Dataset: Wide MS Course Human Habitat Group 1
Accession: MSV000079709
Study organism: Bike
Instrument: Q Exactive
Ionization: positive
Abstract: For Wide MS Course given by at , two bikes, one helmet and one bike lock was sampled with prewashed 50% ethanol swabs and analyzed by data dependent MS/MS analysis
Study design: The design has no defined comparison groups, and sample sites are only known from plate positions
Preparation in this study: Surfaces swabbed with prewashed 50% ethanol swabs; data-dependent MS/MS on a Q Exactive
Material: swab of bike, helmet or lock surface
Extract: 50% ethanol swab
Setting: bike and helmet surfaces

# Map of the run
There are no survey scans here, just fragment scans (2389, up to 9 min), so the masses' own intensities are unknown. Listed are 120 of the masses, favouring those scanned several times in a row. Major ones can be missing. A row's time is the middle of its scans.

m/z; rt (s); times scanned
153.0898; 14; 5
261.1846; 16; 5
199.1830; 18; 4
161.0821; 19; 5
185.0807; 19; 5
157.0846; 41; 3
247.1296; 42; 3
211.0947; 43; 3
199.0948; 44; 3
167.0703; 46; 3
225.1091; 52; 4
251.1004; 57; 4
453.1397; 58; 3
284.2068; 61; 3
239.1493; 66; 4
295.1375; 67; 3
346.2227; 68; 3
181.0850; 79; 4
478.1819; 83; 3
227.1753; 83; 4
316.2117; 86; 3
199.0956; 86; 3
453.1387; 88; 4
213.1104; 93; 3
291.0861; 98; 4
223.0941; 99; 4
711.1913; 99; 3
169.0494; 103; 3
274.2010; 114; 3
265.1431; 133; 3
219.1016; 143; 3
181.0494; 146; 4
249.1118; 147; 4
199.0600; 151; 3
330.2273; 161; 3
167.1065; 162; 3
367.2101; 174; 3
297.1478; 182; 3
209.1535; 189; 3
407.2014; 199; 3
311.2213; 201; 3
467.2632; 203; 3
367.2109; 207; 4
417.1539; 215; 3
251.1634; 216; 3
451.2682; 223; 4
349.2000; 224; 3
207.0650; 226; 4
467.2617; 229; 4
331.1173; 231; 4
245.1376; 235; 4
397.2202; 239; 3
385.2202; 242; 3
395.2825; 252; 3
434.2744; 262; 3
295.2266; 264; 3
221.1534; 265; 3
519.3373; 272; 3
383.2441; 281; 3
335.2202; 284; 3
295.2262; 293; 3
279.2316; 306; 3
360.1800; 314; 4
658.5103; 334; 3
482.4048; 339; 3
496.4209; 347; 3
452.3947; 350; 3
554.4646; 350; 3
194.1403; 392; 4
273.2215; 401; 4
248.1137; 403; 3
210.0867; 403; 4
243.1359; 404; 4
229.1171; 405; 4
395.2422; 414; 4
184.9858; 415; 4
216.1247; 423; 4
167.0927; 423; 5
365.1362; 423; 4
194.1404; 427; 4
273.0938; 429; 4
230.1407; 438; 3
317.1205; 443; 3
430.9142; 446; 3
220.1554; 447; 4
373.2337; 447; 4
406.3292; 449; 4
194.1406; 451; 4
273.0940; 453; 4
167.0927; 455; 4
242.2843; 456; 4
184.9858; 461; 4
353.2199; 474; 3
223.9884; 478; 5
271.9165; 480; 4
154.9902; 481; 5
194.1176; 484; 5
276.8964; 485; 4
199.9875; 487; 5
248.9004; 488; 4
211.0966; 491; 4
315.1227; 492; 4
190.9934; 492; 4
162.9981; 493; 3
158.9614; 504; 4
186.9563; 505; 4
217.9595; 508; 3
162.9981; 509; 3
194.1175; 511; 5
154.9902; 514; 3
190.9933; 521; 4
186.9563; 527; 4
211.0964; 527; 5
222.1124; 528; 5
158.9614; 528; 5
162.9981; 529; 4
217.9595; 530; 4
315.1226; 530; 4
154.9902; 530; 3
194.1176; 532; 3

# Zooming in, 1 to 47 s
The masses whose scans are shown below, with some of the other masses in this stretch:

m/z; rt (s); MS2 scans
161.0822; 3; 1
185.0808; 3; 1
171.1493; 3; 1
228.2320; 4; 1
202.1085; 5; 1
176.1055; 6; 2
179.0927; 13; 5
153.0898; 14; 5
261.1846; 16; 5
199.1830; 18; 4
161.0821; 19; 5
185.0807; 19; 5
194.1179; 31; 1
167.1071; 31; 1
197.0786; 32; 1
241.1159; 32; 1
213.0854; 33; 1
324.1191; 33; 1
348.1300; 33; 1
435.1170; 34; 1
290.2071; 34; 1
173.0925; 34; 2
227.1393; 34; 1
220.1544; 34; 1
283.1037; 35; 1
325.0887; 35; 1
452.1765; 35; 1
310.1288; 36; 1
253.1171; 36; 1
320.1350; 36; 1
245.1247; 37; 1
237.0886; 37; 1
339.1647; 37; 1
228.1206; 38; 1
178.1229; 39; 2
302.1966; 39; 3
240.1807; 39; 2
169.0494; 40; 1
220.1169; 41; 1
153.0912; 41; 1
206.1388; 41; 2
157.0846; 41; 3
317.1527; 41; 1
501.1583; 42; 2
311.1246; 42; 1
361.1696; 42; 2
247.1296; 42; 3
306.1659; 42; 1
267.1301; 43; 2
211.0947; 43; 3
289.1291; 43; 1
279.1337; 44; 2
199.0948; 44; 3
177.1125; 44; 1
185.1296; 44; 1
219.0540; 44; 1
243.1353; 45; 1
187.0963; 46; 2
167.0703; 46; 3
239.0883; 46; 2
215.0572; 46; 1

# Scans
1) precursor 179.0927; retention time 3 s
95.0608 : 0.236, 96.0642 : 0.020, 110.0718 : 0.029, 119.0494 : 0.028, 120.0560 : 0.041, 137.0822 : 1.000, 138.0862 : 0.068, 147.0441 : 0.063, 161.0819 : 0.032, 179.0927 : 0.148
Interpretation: Best ion formula, uncertain: C8H11N4O+.
Peak assignments:
179.0927 C8H11N4O+ precursor
137.0822 C6H9N4+ (C2H2O lost)
120.0560 C6H6N3+ (C2H5NO lost)
95.0608 C5H7N2+ (C3H4N2O lost)

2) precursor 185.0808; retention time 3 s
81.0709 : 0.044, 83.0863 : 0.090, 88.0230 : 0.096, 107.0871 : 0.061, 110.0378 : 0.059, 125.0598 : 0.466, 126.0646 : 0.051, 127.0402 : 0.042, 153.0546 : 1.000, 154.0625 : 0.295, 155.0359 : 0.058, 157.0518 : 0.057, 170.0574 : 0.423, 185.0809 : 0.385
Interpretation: C9H13O4+; most likely C9H12O4 as [M+H]+. No structure assigned. Likely class: Phenols.
Peak assignments:
185.0809 C9H13O4+ precursor
170.0574 C8H10O4+•
154.0625 C8H10O3+•
153.0546 C8H9O3+ (CH4O lost)
125.0598 C7H9O2+ (C2H4O2 lost)
83.0863 C6H11+
81.0709 C6H9+

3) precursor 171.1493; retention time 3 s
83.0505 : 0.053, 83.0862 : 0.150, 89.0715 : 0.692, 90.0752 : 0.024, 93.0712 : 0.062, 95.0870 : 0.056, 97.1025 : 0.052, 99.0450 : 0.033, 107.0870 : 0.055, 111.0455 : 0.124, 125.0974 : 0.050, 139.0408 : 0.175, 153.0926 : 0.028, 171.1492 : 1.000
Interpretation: C9H19N2O+; most likely C9H18N2O as [M+H]+. No structure assigned.
Peak assignments:
171.1492 C9H19N2O+ precursor
89.0715 C3H9N2O+ (C6H10 lost)
83.0862 C6H11+ (C3H8N2O lost)
Structure candidates for C9H18N2O [M+H]+, most likely first:
3-Cyclohexyl-1,1-dimethylurea, CN(C)C(=O)NC1CCCCC1 (0.25)
1-Cyclohexyl-3-ethylurea, CCNC(=O)NC1CCCCC1 (0.05)
not listed (0.70)

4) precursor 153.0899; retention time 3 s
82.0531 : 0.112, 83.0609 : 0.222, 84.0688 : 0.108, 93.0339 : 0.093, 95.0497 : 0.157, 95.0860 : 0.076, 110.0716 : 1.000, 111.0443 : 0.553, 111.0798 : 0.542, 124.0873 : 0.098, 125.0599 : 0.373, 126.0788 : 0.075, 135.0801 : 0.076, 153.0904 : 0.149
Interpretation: Mass differences fit C2H4 to 125.0599, C2H2O to 111.0798, C3H6 to 111.0443. Low-mass fragments fit 125.0599 C7H9O2+, 111.0443 C6H7O2+, 95.0860 C7H11+, 95.0497 C6H7O+, 93.0339 C6H5O+, 83.0609 C4H7N2+. No formula scored well. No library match.

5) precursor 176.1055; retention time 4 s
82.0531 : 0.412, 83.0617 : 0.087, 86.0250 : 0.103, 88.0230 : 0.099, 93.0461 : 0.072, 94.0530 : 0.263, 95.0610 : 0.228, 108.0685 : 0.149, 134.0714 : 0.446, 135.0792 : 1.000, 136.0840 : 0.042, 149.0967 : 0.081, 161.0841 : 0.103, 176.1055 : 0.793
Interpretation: Low-mass fragments fit 134.0714 C7H8N3+. No formula scored well. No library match.

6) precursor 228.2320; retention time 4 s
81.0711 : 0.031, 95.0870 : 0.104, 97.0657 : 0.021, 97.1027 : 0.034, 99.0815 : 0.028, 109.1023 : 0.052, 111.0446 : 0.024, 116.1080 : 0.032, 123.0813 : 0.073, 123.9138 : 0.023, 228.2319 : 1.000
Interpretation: Best ion formula, uncertain: C14H30NO+.

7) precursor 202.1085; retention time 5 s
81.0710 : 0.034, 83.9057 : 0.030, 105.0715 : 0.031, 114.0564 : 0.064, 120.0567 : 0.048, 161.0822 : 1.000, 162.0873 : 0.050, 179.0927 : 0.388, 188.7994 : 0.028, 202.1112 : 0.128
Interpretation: Ion formula C10H12N5+; adduct and structure open.
Peak assignments:
202.1112 C10H12N5+ precursor
161.0822 C8H9N4+ (C2H3N lost)
120.0567 C6H6N3+ (C4H6N2 lost)

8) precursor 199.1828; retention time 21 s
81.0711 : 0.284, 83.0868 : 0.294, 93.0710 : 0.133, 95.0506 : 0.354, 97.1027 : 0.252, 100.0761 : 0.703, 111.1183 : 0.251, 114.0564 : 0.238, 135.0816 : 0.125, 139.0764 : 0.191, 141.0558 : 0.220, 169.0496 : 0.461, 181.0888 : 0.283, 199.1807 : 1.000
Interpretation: Low-mass fragments fit 100.0761 C5H10NO+. No formula scored well. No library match.

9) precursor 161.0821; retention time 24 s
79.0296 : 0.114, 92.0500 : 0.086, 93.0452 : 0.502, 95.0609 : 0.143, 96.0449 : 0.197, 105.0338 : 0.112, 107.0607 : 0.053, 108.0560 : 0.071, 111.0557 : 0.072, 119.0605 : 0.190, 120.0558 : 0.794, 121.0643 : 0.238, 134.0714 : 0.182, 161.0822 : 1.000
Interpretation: Ion formula C8H9N4+; adduct and structure open.
Peak assignments:
161.0822 C8H9N4+ precursor
134.0714 C7H8N3+ (HCN lost)
121.0643 C6H7N3+•
120.0558 C6H6N3+ (C2H3N lost)
119.0605 C7H7N2+ (CH2N2 lost)
108.0560 C5H6N3+ (C3H3N lost)
107.0607 C6H7N2+ (C2H2N2 lost)
95.0609 C5H7N2+ (C3H2N2 lost)
93.0452 C5H5N2+ (C3H4N2 lost)
92.0500 C6H6N+ (C2H3N3 lost)
79.0296 C4H3N2+ (C4H6N2 lost)

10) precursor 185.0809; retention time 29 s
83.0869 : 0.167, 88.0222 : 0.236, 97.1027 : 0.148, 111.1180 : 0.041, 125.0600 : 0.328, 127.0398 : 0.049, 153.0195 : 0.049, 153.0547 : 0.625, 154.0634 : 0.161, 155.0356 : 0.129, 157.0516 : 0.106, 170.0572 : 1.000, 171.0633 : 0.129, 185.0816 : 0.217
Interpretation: C9H13O4+; most likely C9H12O4 as [M+H]+. No structure assigned.
Peak assignments:
185.0816 C9H13O4+ precursor
170.0572 C8H10O4+•
154.0634 C8H10O3+•
153.0547 C8H9O3+ (CH4O lost)
127.0398 C6H7O3+ (C3H6O lost)
125.0600 C7H9O2+ (C2H4O2 lost)

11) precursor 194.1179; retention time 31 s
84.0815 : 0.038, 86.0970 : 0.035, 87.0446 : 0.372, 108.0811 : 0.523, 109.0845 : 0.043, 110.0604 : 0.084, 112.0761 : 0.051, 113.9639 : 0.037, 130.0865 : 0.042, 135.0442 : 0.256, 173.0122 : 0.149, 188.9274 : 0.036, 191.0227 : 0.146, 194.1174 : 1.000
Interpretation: Best ion formula, uncertain: C11H16NO2+. A better scan would help confirm this.
Peak assignments:
194.1174 C11H16NO2+ precursor
135.0442 C8H7O2+ (C3H9N lost)
130.0865 C6H12NO2+ (C5H4 lost)
112.0761 C6H10NO+ (C5H6O lost)
110.0604 C6H8NO+ (C5H8O lost)
108.0811 C7H10N+ (C4H6O2 lost)
87.0446 C4H7O2+
86.0970 C5H12N+
84.0815 C5H10N+

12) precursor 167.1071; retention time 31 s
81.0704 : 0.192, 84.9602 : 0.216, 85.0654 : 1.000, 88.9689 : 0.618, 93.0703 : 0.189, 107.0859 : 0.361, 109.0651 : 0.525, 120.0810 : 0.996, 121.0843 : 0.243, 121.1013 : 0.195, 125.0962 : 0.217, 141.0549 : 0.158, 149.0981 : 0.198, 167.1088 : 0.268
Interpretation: Mass differences fit CH2O2 to 121.1013, C2H4O2 to 107.0859. Low-mass fragments fit 121.1013 C9H13+, 120.0810 C8H10N+, 109.0651 C7H9O+, 107.0859 C8H11+, 93.0703 C7H9+, 85.0654 C5H9O+, 81.0704 C6H9+. No formula scored well. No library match.

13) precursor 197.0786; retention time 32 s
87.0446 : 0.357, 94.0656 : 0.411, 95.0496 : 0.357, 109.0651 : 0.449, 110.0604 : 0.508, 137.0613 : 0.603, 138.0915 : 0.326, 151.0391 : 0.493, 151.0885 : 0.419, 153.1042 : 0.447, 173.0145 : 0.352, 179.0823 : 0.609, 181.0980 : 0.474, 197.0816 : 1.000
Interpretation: Low-mass fragments fit 94.0656 C6H8N+, 87.0446 C4H7O2+. No formula scored well. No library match.

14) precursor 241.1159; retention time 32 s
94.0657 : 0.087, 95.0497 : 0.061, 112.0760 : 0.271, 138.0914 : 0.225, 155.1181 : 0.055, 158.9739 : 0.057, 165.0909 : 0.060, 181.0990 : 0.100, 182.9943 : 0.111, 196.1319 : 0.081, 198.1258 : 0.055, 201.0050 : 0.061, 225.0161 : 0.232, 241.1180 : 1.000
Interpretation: Low-mass fragments fit 155.1181 C8H15N2O+, 112.0760 C6H10NO+. No formula scored well. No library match.

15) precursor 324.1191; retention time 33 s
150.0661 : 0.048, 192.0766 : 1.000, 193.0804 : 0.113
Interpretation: Mass differences fit C5H8O4 to 192.0766. Formula candidates: C14H18N3O6+ 0.77. The first would be C14H17N3O6 as [M+H]+. Under C14H18N3O6+: peaks explained: 192.0766 C9H10N3O2+, 150.0661 C7H8N3O+. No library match.

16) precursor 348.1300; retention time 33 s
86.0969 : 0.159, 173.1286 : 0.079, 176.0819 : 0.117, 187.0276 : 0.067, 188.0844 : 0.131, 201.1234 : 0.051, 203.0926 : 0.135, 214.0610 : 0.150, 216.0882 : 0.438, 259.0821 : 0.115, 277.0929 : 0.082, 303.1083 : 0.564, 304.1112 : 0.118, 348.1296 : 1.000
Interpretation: [M+H]+ of C15H17N5O5: Kinetin Riboside, OCC1OC(n2cnc3c(NCc4ccco4)ncnc32)C(O)C1O, or an isomer much like it.
Peak assignments:
348.1296 C15H18N5O5+ precursor
303.1083 C14H15N4O4+ (CH3NO lost)
277.0929 C12H13N4O4+ (C3H5NO lost)
259.0821 C12H11N4O3+ (C3H7NO2 lost)
216.0882 C10H10N5O+
214.0610 C11H8N3O2+
203.0926 C10H11N4O+
176.0819 C9H10N3O+
86.0969 C5H12N+
Structure candidates for C15H17N5O5 [M+H]+, most likely first:
Kinetin Riboside, OCC1OC(n2cnc3c(NCc4ccco4)ncnc32)C(O)C1O (0.48)
CC#Cc1nc(N)c2c(C(N)=O)cn(C3OC(CO)C(O)C3O)c2n1 (0.06)
not listed (0.46)

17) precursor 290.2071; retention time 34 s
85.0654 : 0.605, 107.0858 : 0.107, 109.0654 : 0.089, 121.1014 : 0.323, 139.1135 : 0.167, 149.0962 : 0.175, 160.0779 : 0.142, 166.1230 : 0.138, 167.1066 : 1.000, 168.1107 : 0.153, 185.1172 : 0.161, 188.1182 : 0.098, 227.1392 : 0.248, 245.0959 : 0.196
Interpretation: Low-mass fragments fit 85.0654 C5H9O+. Formula candidates: C13H28N3O4+ 0.19. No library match.

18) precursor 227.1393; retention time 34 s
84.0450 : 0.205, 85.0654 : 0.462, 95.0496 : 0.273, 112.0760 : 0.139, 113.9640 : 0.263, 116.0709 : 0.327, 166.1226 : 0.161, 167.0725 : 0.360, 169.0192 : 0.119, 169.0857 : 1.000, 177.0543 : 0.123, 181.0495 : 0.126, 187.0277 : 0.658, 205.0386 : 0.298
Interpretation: Best ion formula, uncertain: C11H19N2O3+. This spectrum alone may not be enough to confirm it.
Peak assignments:
169.0857 C9H13O3+ (C2H6N2 lost)
166.1226 C10H16NO+ (CH3NO2 lost)
116.0709 C5H10NO2+
112.0760 C6H10NO+
95.0496 C6H7O+
85.0654 C5H9O+
84.0450 C4H6NO+

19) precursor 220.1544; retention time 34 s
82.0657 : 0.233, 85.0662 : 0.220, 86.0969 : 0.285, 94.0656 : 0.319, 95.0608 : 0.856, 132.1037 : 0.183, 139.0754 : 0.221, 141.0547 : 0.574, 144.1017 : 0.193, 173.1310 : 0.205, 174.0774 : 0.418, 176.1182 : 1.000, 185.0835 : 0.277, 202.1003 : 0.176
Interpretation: Ion formula C10H22NO4+; adduct and structure open. A better scan would help confirm this. Some main peaks are unassigned, so the spectrum may be mixed.

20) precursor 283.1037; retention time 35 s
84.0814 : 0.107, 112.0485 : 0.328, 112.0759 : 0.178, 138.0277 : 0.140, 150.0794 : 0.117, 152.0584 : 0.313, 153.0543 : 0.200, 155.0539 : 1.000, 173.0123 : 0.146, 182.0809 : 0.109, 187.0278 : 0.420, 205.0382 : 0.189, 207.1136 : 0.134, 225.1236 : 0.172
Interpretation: Best ion formula, uncertain: C11H15N4O5+. This spectrum alone may not be enough to confirm it.
Peak assignments:
182.0809 C9H12NO3+
153.0543 C8H9O3+
152.0584 C7H8N2O2+•
150.0794 C8H10N2O+•
112.0759 C6H10NO+
84.0814 C5H10N+

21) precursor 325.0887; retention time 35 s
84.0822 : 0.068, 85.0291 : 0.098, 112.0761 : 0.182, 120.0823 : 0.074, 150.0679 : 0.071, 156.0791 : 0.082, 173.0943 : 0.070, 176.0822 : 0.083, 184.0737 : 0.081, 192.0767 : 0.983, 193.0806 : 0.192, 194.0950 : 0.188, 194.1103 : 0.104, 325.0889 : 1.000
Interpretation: Best ion formula, uncertain: C13H18NaO8+. A better scan would help confirm this.
Peak assignments:
325.0889 C13H18NaO8+ precursor
173.0943 C10H14NaO+
85.0291 C4H5O2+

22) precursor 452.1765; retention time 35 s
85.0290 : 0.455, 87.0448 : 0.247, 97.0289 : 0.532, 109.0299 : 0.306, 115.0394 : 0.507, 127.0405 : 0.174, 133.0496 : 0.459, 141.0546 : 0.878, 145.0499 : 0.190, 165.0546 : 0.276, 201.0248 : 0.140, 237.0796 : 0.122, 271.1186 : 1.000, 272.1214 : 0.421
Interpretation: C18H30NO12+; most likely C18H26O12 as [M+NH4]+. No structure assigned.
Peak assignments:
271.1186 C13H19O6+
237.0796 C15H11NO2+•
165.0546 C9H9O3+
145.0499 C6H9O4+
141.0546 C7H9O3+
133.0496 C5H9O4+
115.0394 C5H7O3+
97.0289 C5H5O2+
87.0448 C4H7O2+
85.0290 C4H5O2+

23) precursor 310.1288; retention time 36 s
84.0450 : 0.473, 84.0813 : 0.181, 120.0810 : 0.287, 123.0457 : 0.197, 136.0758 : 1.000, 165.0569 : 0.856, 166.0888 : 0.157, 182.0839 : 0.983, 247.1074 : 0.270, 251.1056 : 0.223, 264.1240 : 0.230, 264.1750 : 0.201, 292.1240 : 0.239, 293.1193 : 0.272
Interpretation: Best ion formula, uncertain: C15H20NO6+. A better scan would help confirm this.

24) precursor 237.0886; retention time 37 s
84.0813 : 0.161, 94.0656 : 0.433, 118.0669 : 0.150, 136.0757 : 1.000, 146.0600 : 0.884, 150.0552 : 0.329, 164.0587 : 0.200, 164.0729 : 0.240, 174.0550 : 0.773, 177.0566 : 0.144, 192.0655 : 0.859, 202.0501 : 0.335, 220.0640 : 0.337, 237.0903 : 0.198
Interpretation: Likely calcium adduct ion: CaC7H19NO5+.

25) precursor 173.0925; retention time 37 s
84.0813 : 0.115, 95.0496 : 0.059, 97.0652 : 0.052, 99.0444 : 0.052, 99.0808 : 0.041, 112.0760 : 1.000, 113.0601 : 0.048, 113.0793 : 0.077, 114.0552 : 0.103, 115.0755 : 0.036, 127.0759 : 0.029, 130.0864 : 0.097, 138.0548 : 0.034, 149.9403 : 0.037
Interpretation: C7H13N2O3+; most likely C7H12N2O3 as [M+H]+. No structure assigned.
Peak assignments:
130.0864 C6H12NO2+ (HNCO lost)
114.0552 C5H8NO2+ (C2H5NO lost)
113.0601 C6H9O2+ (CH4N2O lost)
112.0760 C6H10NO+ (CH3NO2 lost)
99.0808 C6H11O+ (CH2N2O2 lost)
99.0444 C5H7O2+ (C2H6N2O lost)
97.0652 C6H9O+ (CH4N2O2 lost)
95.0496 C6H7O+ (CH6N2O2 lost)
84.0813 C5H10N+ (C2H3NO3 lost)

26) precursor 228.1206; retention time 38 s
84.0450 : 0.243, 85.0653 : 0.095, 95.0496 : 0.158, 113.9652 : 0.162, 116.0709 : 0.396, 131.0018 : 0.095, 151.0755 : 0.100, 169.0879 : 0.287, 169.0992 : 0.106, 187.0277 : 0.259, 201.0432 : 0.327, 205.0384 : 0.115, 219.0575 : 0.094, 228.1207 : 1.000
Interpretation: Ion formula C9H19NNaO4+; adduct and structure open. This ion alone may not settle the call.

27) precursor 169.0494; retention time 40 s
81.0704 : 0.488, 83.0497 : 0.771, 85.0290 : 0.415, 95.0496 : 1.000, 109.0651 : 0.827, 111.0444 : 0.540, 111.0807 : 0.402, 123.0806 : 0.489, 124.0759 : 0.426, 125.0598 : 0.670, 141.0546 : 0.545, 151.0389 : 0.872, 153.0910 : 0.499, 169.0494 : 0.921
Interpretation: Ion formula C8H9O4+; adduct and structure open.
Peak assignments:
169.0494 C8H9O4+ precursor
151.0389 C8H7O3+ (H2O lost)
141.0546 C7H9O3+ (CO lost)
125.0598 C7H9O2+ (CO2 lost)
111.0444 C6H7O2+ (C2H2O2 lost)
95.0496 C6H7O+ (C2H2O3 lost)
85.0290 C4H5O2+ (C4H4O2 lost)
83.0497 C5H7O+ (C3H2O3 lost)
81.0704 C6H9+ (C2O4 lost)

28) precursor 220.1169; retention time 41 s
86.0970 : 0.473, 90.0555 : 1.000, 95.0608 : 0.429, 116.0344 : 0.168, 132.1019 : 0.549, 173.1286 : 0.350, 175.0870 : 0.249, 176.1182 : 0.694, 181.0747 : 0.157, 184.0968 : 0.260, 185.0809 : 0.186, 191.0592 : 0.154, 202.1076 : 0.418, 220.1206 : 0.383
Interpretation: Best ion formula, uncertain: C9H18NO5+.
Peak assignments:
220.1206 C9H18NO5+ precursor
202.1076 C9H16NO4+ (H2O lost)
185.0809 C9H13O4+ (H2O + NH3 lost)
184.0968 C9H14NO3+ (2 H2O lost)
132.1019 C6H14NO2+ (C3H4O3 lost)
116.0344 C4H6NO3+
90.0555 C3H8NO2+
86.0970 C5H12N+

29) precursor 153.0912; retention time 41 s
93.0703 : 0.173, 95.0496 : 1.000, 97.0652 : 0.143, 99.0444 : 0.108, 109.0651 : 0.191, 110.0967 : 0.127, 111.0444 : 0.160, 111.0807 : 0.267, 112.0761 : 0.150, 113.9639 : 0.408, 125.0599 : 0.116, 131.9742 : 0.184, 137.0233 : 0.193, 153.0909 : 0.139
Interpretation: C9H13O2+; most likely C9H12O2 as [M+H]+. No structure assigned.
Peak assignments:
153.0909 C9H13O2+ precursor
125.0599 C7H9O2+ (C2H4 lost)
111.0807 C7H11O+ (C2H2O lost)
111.0444 C6H7O2+ (C3H6 lost)
109.0651 C7H9O+ (C2H4O lost)
99.0444 C5H7O2+ (C4H6 lost)
97.0652 C6H9O+ (C3H4O lost)
95.0496 C6H7O+ (C3H6O lost)
93.0703 C7H9+ (C2H4O2 lost)

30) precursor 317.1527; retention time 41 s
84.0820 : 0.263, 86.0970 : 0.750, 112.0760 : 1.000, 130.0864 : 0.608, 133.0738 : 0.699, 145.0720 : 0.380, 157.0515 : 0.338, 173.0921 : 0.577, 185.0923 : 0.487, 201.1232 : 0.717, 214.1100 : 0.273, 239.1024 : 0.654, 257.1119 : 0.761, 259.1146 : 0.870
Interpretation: Low-mass fragments fit 173.0921 C7H13N2O3+, 130.0864 C6H12NO2+, 112.0760 C6H10NO+, 86.0970 C5H12N+. No formula scored well. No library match.

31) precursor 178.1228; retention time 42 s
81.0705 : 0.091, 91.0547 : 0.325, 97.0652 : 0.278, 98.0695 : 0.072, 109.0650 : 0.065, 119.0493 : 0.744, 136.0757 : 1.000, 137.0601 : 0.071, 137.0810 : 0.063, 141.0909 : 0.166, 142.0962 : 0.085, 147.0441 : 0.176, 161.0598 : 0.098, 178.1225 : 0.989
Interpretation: C11H16NO+; most likely C11H15NO as [M+H]+. No structure assigned.
Peak assignments:
178.1225 C11H16NO+ precursor
136.0757 C8H10NO+ (C3H6 lost)
119.0493 C8H7O+ (C3H9N lost)
109.0650 C7H9O+ (C4H7N lost)
97.0652 C6H9O+ (C5H7N lost)
91.0547 C7H7+ (C4H9NO lost)
81.0705 C6H9+ (C5H7NO lost)

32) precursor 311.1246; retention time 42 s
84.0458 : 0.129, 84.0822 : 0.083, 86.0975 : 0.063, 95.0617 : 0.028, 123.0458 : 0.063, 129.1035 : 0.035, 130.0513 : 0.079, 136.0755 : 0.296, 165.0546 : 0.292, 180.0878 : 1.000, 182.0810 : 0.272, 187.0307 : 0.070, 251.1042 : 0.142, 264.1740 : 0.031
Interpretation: Best ion formula, uncertain: C14H19N2O6+.

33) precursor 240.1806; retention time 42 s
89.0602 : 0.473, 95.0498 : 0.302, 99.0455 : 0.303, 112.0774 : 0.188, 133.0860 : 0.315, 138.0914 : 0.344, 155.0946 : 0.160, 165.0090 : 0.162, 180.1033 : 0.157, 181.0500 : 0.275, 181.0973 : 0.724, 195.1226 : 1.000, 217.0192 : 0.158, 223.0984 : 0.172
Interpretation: Ion formula C10H26NO5+; adduct and structure open. A better scan would help confirm this.

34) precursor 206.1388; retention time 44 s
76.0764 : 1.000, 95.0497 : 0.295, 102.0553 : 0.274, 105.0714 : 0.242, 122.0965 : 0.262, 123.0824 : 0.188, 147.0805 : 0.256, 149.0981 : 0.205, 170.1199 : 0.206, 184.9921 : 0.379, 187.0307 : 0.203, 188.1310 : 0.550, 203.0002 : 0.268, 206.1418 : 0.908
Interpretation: Low-mass fragments fit 102.0553 C4H8NO2+, 76.0764 C3H10NO+. No formula scored well. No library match.

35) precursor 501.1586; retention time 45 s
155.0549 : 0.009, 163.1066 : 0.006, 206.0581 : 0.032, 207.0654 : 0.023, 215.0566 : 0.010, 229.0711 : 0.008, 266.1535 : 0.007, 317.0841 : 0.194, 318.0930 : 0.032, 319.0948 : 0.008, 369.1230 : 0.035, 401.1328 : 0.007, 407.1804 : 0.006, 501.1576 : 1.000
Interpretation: [M+Na]+ of C20H30O13; a weak lead is COc1cc(OC)c(OC2OC(COC3OCC(O)(CO)C3O)C(O)C(O)C2O)c(OC)c1 or something close to it.
Peak assignments:
501.1576 C20H30NaO13+ precursor
317.0841 C11H18NaO9+
229.0711 C10H13O6+
207.0654 C11H11O4+
206.0581 C11H10O4+•
155.0549 C4H11O6+

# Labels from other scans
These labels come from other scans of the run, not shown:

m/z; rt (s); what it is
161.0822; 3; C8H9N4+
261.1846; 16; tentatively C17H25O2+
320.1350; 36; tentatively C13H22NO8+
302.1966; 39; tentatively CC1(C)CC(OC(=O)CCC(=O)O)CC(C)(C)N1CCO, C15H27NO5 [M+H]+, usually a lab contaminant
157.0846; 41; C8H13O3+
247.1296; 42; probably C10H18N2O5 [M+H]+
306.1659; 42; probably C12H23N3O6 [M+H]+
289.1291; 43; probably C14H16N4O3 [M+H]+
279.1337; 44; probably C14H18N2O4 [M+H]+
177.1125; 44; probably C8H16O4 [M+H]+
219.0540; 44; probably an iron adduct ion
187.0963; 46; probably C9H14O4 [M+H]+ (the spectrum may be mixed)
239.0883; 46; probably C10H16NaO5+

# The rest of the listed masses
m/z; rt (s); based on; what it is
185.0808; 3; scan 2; probably C9H12O4 [M+H]+
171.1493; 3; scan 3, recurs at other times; probably C9H18N2O [M+H]+ (perhaps background, or a peak's tail)
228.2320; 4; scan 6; tentatively C14H30NO+
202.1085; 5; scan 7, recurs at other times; C10H12N5+ (perhaps background, or a peak's tail)
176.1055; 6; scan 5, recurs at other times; unassigned (perhaps background, or a peak's tail)
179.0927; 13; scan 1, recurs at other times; tentatively C8H11N4O+ (perhaps background, or a peak's tail)
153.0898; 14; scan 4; unassigned
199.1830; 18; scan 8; unassigned
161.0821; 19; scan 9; C8H9N4+
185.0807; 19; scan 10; probably C9H12O4 [M+H]+
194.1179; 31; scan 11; tentatively C11H16NO2+
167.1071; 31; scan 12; unassigned
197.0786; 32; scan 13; unassigned
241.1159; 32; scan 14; unassigned
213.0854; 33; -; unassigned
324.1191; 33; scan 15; unassigned
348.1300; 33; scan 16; Kinetin Riboside or an isomer, C15H17N5O5 [M+H]+
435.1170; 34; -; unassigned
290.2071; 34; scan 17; unassigned
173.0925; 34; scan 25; probably C7H12N2O3 [M+H]+
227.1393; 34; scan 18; tentatively C11H19N2O3+
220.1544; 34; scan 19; probably C10H22NO4+ (the spectrum may be mixed)
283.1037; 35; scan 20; tentatively C11H15N4O5+
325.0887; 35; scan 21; tentatively C13H18NaO8+
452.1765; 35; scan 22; probably C18H26O12 [M+NH4]+
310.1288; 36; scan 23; tentatively C15H20NO6+
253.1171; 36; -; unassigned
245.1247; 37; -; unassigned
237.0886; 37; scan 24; probably a calcium adduct ion
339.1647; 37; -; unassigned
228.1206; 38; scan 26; probably C9H19NNaO4+
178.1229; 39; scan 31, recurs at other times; probably C11H15NO [M+H]+ (perhaps background, or a peak's tail)
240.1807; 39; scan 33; probably C10H26NO5+
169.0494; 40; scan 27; C8H9O4+
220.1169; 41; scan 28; tentatively C9H18NO5+
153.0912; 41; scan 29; probably C9H12O2 [M+H]+
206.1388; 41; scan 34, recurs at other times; unassigned (perhaps background, or a peak's tail)
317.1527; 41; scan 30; unassigned
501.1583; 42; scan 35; tentatively COc1cc(OC)c(OC2OC(COC3OCC(O)(CO)C3O)C(O)C(O)C2O)c(OC)c1 or an isomer, C20H30O13 [M+Na]+
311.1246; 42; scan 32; tentatively C14H19N2O6+
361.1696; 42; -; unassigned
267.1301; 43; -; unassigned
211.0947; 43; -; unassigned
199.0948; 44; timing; probably [M+Na]+ of the molecule that gives 177.1125 (C8H16O4)
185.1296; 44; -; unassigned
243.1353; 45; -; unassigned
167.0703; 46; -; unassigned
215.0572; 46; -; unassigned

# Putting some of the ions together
- At 44 s, 2 masses probably come from one molecule, C8H16O4: 177.1125 [M+H]+ and 199.0948 [M+Na]+.